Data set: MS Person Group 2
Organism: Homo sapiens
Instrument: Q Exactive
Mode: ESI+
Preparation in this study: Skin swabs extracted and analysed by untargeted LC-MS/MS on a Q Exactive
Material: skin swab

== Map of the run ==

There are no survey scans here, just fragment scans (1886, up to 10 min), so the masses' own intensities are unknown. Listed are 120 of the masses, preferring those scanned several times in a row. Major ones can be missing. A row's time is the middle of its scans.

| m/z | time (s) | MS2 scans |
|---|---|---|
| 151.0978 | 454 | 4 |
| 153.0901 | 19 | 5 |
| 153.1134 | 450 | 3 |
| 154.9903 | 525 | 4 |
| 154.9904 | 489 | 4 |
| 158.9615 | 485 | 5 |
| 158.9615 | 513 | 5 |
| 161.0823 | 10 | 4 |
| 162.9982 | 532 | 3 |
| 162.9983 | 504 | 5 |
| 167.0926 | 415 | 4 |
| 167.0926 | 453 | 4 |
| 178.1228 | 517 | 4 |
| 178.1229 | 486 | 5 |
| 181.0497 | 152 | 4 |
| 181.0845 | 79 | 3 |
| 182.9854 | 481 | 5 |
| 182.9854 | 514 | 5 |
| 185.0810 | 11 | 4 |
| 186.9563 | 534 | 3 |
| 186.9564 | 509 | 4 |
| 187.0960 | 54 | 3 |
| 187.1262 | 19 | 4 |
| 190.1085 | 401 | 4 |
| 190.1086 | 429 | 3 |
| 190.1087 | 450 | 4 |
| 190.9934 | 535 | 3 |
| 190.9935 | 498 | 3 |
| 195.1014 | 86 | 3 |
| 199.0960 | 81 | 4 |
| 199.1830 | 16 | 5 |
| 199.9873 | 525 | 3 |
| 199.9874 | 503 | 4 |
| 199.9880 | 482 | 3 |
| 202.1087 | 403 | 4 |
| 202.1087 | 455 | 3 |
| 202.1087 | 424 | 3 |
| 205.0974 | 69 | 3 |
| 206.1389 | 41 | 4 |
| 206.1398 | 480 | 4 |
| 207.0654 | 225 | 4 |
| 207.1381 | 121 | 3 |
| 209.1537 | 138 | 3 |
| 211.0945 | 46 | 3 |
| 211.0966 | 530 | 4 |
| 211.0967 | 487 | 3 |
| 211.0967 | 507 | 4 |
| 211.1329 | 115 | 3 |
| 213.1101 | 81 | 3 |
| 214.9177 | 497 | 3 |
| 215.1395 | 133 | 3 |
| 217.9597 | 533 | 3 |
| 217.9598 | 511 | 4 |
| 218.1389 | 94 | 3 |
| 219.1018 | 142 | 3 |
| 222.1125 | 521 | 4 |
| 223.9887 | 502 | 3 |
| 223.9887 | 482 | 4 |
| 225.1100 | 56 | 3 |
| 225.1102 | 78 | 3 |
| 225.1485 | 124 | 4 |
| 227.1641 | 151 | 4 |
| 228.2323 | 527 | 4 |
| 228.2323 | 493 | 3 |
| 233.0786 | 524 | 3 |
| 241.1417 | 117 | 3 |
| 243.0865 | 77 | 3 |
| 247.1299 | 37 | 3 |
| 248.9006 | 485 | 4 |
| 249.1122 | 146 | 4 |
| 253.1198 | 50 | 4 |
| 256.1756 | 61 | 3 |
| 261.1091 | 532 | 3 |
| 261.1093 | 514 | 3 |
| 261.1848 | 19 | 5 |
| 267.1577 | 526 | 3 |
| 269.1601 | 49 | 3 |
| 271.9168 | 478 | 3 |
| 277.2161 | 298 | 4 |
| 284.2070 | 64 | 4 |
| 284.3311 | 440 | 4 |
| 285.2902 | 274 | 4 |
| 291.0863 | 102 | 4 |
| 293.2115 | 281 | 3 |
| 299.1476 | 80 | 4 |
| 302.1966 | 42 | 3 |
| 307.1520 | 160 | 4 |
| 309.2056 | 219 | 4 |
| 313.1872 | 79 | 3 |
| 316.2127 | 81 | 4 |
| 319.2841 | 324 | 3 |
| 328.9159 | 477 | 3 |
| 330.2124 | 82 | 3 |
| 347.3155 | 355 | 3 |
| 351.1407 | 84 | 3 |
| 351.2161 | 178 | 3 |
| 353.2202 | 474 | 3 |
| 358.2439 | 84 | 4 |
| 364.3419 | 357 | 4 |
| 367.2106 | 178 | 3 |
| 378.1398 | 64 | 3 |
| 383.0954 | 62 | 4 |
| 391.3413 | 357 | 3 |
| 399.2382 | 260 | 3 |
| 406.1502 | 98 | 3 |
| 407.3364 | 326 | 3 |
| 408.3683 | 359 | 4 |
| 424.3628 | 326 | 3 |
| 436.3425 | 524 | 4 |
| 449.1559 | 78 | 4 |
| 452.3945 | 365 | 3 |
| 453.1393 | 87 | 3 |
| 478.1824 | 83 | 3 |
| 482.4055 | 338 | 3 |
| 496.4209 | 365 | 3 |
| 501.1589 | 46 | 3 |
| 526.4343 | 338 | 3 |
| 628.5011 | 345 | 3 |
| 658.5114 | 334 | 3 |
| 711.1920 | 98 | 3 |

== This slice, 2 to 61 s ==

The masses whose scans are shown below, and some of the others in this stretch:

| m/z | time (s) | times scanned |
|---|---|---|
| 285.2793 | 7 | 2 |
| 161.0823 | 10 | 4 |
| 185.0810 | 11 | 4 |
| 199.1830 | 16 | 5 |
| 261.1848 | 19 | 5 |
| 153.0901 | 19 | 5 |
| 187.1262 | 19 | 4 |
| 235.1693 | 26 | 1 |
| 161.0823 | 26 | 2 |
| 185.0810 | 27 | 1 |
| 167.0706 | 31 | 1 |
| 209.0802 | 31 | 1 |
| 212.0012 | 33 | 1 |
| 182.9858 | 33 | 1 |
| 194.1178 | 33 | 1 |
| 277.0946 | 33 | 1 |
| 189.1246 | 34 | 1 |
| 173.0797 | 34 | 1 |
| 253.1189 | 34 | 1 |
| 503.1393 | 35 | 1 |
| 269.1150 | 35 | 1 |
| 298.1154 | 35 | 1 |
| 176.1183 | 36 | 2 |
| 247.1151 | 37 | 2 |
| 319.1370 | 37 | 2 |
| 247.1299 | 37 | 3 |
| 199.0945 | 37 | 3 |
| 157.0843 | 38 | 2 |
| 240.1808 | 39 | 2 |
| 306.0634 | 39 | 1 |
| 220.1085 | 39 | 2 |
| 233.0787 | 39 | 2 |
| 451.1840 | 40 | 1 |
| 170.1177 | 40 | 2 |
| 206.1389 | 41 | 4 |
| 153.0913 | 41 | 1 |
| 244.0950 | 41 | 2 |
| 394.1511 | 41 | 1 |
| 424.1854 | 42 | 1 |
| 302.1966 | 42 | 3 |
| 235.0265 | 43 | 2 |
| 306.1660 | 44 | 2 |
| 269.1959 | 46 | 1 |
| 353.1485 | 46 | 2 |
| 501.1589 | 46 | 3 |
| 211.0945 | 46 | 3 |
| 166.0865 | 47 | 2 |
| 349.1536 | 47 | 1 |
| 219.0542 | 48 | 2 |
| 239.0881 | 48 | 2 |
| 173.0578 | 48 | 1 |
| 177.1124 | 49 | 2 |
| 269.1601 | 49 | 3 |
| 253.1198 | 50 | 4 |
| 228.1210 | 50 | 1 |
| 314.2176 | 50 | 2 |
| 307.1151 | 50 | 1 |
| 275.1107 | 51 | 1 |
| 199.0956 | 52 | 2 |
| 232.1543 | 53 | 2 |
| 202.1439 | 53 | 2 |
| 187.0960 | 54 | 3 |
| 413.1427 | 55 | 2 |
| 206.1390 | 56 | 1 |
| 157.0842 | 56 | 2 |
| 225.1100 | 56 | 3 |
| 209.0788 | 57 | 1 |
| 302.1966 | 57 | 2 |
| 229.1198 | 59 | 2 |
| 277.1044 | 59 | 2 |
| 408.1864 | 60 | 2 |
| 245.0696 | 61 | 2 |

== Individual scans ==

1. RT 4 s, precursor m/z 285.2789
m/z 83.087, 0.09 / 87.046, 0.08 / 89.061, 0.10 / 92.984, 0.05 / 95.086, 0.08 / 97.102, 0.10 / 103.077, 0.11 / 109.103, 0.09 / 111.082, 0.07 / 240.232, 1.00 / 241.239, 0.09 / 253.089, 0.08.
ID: The ion is C18H37O2+. Much of the strong signal is not assigned to this ion.

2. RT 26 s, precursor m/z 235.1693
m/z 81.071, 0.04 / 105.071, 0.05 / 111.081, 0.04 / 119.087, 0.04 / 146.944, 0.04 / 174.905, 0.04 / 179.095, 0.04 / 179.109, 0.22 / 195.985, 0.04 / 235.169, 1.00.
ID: Ion formula probably C15H23O2+.

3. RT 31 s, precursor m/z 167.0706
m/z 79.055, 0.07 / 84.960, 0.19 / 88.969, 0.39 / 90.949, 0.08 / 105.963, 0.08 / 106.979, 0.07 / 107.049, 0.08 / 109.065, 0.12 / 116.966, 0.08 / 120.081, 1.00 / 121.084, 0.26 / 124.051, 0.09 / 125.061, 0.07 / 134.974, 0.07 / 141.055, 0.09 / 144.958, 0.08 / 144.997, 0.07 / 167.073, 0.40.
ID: Low-mass fragments fit 141.055 C7H9O3+, 124.051 C5H6N3O+, 109.065 C7H9O+, 107.049 C7H7O+, 79.055 C6H7+.

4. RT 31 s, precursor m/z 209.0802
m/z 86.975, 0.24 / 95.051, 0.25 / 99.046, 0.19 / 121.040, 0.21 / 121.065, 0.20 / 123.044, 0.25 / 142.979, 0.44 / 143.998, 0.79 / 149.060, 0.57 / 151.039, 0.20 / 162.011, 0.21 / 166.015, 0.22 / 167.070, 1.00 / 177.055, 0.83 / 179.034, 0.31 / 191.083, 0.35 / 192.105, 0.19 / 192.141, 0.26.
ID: The ion is C11H13O4+. Much of the strong signal is not assigned to this ion.

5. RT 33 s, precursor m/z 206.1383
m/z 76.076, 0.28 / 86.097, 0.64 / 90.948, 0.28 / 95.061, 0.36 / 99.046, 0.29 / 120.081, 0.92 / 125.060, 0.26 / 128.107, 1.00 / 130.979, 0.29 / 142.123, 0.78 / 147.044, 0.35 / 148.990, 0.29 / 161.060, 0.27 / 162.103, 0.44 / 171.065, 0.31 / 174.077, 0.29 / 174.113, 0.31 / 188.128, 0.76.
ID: Ion formula probably C9H20NO4+.

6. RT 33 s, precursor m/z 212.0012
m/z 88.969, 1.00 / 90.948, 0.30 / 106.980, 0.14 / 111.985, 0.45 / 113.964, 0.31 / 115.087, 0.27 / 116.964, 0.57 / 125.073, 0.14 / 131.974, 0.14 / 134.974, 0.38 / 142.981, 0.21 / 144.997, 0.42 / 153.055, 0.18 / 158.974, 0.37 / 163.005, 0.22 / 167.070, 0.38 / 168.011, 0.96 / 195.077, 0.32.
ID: Probably not a sample metabolite as such: iron adduct ion, FeC7H10NO3+. Estimated probability 0.93.

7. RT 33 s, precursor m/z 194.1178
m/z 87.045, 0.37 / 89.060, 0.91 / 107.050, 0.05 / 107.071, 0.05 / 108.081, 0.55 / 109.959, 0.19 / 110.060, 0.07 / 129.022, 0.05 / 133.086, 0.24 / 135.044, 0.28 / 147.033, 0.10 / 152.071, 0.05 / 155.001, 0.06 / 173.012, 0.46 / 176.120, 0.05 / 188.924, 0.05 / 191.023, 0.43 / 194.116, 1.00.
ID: The ion is C11H16NO2+. This scan alone may not settle the call. Estimated probability 0.95.
Fragment ions:
87.045 C4H7O2+
107.050 C7H7O+ (C4H9NO lost)
108.081 C7H10N+ (C4H6O2 lost)
110.060 C6H8NO+ (C5H8O lost)
135.044 C8H7O2+ (C3H9N lost)
152.071 C8H10NO2+ (C3H6 lost)
194.116 precursor

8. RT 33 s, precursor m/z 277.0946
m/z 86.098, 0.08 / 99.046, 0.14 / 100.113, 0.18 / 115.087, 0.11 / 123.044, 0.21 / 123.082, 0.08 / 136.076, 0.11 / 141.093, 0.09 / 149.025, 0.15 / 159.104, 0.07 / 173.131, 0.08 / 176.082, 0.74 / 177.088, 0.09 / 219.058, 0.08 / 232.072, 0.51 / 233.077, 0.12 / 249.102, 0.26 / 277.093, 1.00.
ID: Precursor loses C2H8NO4P to 136.076. Low-mass fragments fit 136.076 C8H10NO+, 123.044 C7H7O2+, 115.087 C5H11N2O+, 100.113 C6H14N+.

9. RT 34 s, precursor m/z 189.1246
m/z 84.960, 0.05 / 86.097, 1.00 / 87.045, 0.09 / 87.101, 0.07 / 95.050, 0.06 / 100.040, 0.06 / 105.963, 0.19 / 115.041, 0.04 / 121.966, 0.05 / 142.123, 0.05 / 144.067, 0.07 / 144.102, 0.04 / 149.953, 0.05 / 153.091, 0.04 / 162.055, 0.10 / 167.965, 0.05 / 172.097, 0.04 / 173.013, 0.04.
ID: Low-mass fragments fit 100.040 C4H6NO2+, 95.050 C6H7O+, 87.045 C4H7O2+, 86.097 C5H12N+. Often a marker: 86.097 (leucine or isoleucine immonium); isomers are possible.

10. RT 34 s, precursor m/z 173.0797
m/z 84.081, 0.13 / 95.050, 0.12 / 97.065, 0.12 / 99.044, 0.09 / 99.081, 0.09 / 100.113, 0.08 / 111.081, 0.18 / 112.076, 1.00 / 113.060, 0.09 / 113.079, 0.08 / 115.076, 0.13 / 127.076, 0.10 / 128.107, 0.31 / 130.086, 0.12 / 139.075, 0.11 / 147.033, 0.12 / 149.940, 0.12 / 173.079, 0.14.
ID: Low-mass fragments fit 127.076 C7H11O2+, 115.076 C6H11O2+, 113.060 C6H9O2+, 112.076 C6H10NO+, 111.081 C7H11O+, 99.081 C6H11O+, 99.044 C5H7O2+, 97.065 C6H9O+, 95.050 C6H7O+.

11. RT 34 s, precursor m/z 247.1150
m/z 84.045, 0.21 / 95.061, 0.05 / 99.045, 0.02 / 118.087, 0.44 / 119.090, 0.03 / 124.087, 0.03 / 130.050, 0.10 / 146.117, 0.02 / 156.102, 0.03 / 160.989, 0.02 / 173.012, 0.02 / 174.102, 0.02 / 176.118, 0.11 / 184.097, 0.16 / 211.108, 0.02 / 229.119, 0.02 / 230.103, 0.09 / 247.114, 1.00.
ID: Low-mass fragments fit 156.102 C8H14NO2+, 124.087 C6H10N3+, 118.087 C5H12NO2+.

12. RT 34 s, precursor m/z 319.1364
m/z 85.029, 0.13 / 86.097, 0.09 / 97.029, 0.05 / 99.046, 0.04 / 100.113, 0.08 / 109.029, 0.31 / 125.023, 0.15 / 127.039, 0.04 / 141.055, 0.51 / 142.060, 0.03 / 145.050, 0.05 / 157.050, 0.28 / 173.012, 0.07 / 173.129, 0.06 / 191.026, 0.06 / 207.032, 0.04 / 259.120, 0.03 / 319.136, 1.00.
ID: Low-mass fragments fit 173.129 C8H17N2O2+, 141.055 C7H9O3+, 127.039 C6H7O3+, 125.023 C6H5O3+, 109.029 C6H5O2+, 100.113 C6H14N+, 97.029 C5H5O2+, 86.097 C5H12N+, 85.029 C4H5O2+. Often a marker: 86.097 (leucine or isoleucine immonium); isomers are possible.

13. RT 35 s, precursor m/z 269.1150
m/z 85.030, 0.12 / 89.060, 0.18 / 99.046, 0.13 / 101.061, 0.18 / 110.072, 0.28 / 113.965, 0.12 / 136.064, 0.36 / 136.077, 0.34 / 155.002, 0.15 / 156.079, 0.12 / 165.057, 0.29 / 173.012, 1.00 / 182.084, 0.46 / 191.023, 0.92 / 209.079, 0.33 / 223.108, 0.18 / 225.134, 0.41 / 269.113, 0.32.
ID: Low-mass fragments fit 110.072 C5H8N3+, 89.060 C4H9O2+. Often a marker: 110.072 (histidine immonium), 89.060 (polyethylene glycol unit); isomers are possible.

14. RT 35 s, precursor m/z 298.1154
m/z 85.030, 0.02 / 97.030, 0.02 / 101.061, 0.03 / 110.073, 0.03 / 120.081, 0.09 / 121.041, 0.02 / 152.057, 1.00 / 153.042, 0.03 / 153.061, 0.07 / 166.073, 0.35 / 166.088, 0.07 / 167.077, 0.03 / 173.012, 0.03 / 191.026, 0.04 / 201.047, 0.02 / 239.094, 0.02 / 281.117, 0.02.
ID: Ion formula probably C11H16N5O5+. Estimated probability 0.65.
Fragment ions:
120.081 C8H10N+
152.057 C5H6N5O+
166.073 C6H8N5O+

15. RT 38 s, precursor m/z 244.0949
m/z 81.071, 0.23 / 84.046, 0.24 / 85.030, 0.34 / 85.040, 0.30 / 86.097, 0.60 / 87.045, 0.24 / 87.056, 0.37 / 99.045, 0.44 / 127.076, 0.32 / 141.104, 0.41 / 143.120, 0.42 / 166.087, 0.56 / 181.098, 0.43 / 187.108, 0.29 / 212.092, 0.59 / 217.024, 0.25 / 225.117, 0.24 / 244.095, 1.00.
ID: Ion formula probably C9H19KNO4+. This ion alone may not settle the call.

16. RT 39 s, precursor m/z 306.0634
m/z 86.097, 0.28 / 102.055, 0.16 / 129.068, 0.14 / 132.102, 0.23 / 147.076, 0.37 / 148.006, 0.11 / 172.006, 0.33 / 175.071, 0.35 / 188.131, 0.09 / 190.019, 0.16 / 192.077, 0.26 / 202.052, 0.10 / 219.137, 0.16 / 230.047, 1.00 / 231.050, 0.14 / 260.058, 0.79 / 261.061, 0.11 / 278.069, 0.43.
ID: Precursor loses CO to 278.069, CH2O2 to 260.058. Low-mass fragments fit 132.102 C6H14NO2+, 102.055 C4H8NO2+, 86.097 C5H12N+. Often a marker: 86.097 (leucine or isoleucine immonium); isomers are possible.

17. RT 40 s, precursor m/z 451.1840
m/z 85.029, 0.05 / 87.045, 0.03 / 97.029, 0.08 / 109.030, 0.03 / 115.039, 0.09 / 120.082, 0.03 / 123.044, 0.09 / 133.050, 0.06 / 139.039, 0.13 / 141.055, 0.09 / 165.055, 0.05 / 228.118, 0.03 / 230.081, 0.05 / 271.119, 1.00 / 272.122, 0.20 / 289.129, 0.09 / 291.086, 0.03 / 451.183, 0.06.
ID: Low-mass fragments fit 141.055 C7H9O3+, 139.039 C7H7O3+, 133.050 C5H9O4+, 123.044 C7H7O2+, 115.039 C5H7O3+, 97.029 C5H5O2+, 85.029 C4H5O2+.

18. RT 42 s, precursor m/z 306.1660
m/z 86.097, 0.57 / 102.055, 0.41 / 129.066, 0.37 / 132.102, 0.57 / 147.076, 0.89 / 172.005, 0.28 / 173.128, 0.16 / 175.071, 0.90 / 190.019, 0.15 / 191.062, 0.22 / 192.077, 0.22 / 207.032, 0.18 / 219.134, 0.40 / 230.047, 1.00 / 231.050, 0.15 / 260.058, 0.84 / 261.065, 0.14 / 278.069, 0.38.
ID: Ion C12H24N3O6+, likely [M+H]+ of C12H23N3O6; structure open. Estimated probability 0.93. Likely class: Polypeptides. This scan alone may not settle the call.
Candidates for C12H23N3O6 [M+H]+, with the chance of each:
Ser-Ser-Leu, CC(C)CC(NC(=O)C(CO)NC(=O)C(N)CO)C(=O)O: 44%
Ser-Ser-Ile, CCC(C)C(NC(=O)C(CO)NC(=O)C(N)CO)C(=O)O: 9%
something else: 47%
Fragment ions:
86.097 C5H12N+
102.055 C4H8NO2+
129.066 C5H9N2O2+
132.102 C6H14NO2+
147.076 C5H11N2O3+
173.128 C8H17N2O2+
175.071 C6H11N2O4+
192.077 C9H10N3O2+
219.134 C9H19N2O4+ (C3H5NO2 lost)

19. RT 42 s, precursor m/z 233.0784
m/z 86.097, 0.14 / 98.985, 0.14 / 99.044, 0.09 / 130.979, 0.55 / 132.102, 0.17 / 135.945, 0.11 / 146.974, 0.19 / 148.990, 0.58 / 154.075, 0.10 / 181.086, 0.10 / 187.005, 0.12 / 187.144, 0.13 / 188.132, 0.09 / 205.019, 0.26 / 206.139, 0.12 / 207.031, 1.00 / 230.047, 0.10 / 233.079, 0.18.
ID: Low-mass fragments fit 99.044 C5H7O2+.

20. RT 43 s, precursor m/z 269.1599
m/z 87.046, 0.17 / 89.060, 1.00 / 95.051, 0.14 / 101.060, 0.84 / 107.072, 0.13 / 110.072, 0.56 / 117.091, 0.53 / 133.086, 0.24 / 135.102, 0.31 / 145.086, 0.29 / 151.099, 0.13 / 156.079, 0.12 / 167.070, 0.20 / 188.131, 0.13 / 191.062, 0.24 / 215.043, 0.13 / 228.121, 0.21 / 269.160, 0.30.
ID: Ion C11H25O7+, likely [M+H]+ of C11H24O7; structure open. Estimated probability 0.75.
Candidates for C11H24O7 [M+H]+, with the chance of each:
OCCOCCOCCOCC(O)COCCO (in silico): 9%
1,3-bis[2-(2-hydroxyethoxy)ethoxy]propan-2-ol, OCCOCCOCC(O)COCCOCCO: 7%
something else: 84%
Fragment ions:
89.060 C4H9O2+
101.060 C5H9O2+
117.091 C6H13O2+
133.086 C6H13O3+
135.102 C6H15O3+
145.086 C7H13O3+
167.070 C9H11O3+
269.160 precursor

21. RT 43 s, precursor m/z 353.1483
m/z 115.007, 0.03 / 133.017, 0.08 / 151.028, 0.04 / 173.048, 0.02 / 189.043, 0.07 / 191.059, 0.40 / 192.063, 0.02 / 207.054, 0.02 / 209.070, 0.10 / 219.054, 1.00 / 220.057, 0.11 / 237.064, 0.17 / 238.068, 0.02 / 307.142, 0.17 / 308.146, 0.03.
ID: [2M+Na]+ of C9H11NO2, probably Phenylalanine, NC(Cc1ccccc1)C(=O)O. This ion alone may not settle the call. Estimated probability 0.80.
Fragment ions:
189.043 C11H6N2Na+
191.059 C11H8N2Na+
209.070 C11H10N2NaO+
219.054 C12H8N2NaO+
237.064 C12H10N2NaO2+
307.142 C17H20N2NaO2+ (CH2O2 lost)

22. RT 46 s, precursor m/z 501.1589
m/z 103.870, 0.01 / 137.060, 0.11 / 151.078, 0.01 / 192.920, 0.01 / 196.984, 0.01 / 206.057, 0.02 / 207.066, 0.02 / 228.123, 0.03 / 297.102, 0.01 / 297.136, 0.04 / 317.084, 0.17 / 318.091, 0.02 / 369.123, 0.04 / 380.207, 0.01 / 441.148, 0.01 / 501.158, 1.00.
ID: Ion C20H30NaO13+, likely [M+Na]+ of C20H30O13; structure open. Estimated probability 0.81.
Fragment ions:
137.060 C8H9O2+
206.057 C11H10O4+•
207.066 C11H11O4+
317.084 C11H18NaO9+
501.158 precursor

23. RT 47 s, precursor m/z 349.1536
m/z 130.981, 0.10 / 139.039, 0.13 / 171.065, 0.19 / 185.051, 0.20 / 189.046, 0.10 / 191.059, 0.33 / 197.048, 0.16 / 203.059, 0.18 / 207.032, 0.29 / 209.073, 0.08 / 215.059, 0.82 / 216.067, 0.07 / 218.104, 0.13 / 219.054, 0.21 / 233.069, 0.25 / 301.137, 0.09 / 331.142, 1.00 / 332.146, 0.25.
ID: Reads as metal adduct ion. Estimated probability 0.55.

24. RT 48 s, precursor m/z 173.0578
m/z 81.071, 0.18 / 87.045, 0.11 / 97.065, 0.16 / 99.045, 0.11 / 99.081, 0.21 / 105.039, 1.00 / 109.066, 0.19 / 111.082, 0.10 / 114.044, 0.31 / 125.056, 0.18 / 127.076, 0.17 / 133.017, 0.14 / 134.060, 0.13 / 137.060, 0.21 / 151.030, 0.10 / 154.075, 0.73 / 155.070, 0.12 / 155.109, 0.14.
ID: Precursor loses CH4S to 125.056. Low-mass fragments fit 99.045 C5H7O2+, 97.065 C6H9O+, 87.045 C4H7O2+, 81.071 C6H9+.

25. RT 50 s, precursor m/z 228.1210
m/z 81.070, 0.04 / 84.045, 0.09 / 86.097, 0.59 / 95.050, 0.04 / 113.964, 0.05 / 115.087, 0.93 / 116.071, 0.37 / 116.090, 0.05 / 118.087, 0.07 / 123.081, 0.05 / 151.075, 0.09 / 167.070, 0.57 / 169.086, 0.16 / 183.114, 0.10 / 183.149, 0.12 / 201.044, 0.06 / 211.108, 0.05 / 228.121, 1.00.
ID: The ion is C9H19NNaO4+. This ion alone may not settle the call.

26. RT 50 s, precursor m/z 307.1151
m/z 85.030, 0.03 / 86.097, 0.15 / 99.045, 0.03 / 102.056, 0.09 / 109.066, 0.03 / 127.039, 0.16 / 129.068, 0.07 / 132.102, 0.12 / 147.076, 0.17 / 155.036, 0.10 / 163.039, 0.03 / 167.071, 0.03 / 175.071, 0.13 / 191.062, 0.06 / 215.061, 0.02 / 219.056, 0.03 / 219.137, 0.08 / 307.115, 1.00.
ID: Appears at about the same time as scan 20, and the two masses fit one molecule, C11H24O7, as [M+H]+ there and [M+K]+ here. From this scan alone: Low-mass fragments fit 147.076 C5H11N2O3+, 132.102 C6H14NO2+, 127.039 C6H7O3+, 86.097 C5H12N+. Often a marker: 86.097 (leucine or isoleucine immonium); isomers are possible.

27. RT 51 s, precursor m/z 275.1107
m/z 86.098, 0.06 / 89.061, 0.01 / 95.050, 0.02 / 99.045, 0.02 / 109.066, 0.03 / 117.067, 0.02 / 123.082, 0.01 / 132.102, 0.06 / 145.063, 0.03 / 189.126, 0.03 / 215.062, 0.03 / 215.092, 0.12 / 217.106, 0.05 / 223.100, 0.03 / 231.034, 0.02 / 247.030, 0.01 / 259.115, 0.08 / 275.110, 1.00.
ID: Low-mass fragments fit 132.102 C6H14NO2+.

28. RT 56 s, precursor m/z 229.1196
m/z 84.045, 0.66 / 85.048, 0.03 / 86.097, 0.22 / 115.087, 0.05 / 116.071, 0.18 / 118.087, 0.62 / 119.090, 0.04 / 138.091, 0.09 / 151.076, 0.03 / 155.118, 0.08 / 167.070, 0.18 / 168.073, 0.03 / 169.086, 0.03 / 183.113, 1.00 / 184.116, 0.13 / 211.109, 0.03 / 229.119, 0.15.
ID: Tentatively Pyroglutamylvaline, CC(C)C(NC(=O)C1CCC(=O)N1)C(=O)O or a related isomer (C10H16N2O4, [M+H]+). Estimated probability 0.60. Likely class: Carboxylic acids and derivatives.
Fragment ions:
84.045 C4H6NO+
86.097 C5H12N+
115.087 C5H11N2O+
116.071 C5H10NO2+
118.087 C5H12NO2+
138.091 C8H12NO+ (C2H5NO3 lost)
155.118 C8H15N2O+ (C2H2O3 lost)
167.070 C9H11O3+ (CH6N2O lost)
183.113 C9H15N2O2+ (CH2O2 lost)
229.119 precursor

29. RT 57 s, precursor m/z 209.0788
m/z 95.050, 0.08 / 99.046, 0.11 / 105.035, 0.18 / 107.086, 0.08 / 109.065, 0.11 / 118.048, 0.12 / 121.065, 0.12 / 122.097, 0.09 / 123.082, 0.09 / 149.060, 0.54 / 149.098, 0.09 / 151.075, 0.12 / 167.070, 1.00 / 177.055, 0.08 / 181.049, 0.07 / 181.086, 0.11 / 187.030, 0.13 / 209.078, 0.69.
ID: Ion C9H14NaO4+, likely [M+Na]+ of C9H14O4; structure open. This ion alone may not settle the call. Estimated probability 0.89.
Fragment ions:
95.050 C6H7O+
107.086 C8H11+
109.065 C7H9O+
121.065 C8H9O+
149.060 C9H9O2+
151.075 C9H11O2+
167.070 C9H11O3+
209.078 precursor

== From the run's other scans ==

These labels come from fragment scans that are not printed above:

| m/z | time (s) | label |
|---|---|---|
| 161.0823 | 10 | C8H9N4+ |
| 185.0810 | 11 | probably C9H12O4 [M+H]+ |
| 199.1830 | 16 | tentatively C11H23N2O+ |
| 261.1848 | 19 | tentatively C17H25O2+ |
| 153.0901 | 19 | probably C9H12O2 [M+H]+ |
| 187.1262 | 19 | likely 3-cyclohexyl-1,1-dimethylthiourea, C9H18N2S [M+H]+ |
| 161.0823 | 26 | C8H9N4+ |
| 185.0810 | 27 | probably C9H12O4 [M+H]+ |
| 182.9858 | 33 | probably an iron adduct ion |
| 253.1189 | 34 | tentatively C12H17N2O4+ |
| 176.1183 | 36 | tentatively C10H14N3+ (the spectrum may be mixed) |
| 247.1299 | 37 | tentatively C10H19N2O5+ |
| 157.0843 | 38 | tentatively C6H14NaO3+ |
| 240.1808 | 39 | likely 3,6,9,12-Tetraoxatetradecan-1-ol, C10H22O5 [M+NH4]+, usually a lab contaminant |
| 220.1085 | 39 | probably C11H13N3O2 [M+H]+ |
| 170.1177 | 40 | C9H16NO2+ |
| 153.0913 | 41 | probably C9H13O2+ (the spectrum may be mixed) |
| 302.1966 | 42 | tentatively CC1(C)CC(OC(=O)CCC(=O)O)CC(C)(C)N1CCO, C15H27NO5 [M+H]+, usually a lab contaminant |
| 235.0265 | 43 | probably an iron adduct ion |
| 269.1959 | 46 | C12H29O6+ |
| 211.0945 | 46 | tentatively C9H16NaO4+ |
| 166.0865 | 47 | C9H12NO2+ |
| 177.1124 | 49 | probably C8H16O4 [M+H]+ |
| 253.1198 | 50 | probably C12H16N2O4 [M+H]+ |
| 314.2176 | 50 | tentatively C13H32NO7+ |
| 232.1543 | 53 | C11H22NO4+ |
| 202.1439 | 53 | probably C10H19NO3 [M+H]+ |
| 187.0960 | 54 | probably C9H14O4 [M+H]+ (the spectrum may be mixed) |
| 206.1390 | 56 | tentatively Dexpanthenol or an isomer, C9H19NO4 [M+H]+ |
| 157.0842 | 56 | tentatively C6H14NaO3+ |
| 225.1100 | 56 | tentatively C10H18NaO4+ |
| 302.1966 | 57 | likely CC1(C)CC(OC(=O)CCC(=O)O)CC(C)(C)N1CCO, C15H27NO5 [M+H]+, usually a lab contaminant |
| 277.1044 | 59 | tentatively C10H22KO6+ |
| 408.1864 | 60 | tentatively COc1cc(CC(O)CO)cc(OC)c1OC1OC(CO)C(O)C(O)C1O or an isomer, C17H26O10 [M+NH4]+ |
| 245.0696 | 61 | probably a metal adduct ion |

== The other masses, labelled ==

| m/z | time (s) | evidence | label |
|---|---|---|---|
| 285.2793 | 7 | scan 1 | probably C18H37O2+ (the spectrum may be mixed) |
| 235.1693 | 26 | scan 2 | tentatively C15H23O2+ |
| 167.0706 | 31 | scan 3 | unassigned |
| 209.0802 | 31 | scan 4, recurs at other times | probably C11H13O4+ (the spectrum may be mixed) (perhaps background, or a peak's tail) |
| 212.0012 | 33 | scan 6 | probably an iron adduct ion |
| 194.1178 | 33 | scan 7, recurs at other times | probably C11H16NO2+ (perhaps background, or a peak's tail) |
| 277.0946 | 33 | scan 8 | unassigned |
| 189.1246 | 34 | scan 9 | unassigned |
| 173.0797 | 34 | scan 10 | unassigned |
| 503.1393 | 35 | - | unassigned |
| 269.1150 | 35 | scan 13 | unassigned |
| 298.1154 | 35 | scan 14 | tentatively C11H16N5O5+ |
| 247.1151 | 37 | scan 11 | unassigned |
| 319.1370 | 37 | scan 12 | unassigned |
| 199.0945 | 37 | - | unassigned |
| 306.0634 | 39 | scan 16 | unassigned |
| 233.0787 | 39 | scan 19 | unassigned |
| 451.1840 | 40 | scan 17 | unassigned |
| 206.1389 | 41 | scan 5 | tentatively C9H20NO4+ |
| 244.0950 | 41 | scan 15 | tentatively C9H19KNO4+ |
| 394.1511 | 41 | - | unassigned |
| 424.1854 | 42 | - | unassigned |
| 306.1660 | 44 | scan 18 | probably C12H23N3O6 [M+H]+ |
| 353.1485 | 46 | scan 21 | likely Phenylalanine, C9H11NO2 [2M+Na]+ |
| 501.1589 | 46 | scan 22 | probably C20H30O13 [M+Na]+ |
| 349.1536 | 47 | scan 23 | probably a metal adduct ion |
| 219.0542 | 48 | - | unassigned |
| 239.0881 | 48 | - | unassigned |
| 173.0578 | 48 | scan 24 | unassigned |
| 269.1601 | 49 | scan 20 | probably C11H24O7 [M+H]+ |
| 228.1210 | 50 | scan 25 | probably C9H19NNaO4+ |
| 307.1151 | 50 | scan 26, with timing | probably [M+K]+ of the molecule that gives 269.1601 (C11H24O7) |
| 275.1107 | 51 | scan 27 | unassigned |
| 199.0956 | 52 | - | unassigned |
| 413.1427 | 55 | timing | probably [M+Na]+ of the molecule that gives 408.1864 (tentatively COc1cc(CC(O)CO)cc(OC)c1OC1OC(CO)C(O)C(O)C1O or an isomer) |
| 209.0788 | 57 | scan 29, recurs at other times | probably C9H14O4 [M+Na]+ (perhaps background, or a peak's tail) |
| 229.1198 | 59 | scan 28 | tentatively Pyroglutamylvaline or an isomer, C10H16N2O4 [M+H]+ |

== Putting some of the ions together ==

- At 49 s, 2 masses probably come from one molecule, C11H24O7: 269.1601 [M+H]+ and 307.1151 [M+K]+.
- At 60 s, 2 masses probably come from one molecule, tentatively COc1cc(CC(O)CO)cc(OC)c1OC1OC(CO)C(O)C(O)C1O or an isomer (C17H26O10): 408.1864 [M+NH4]+ and 413.1427 [M+Na]+.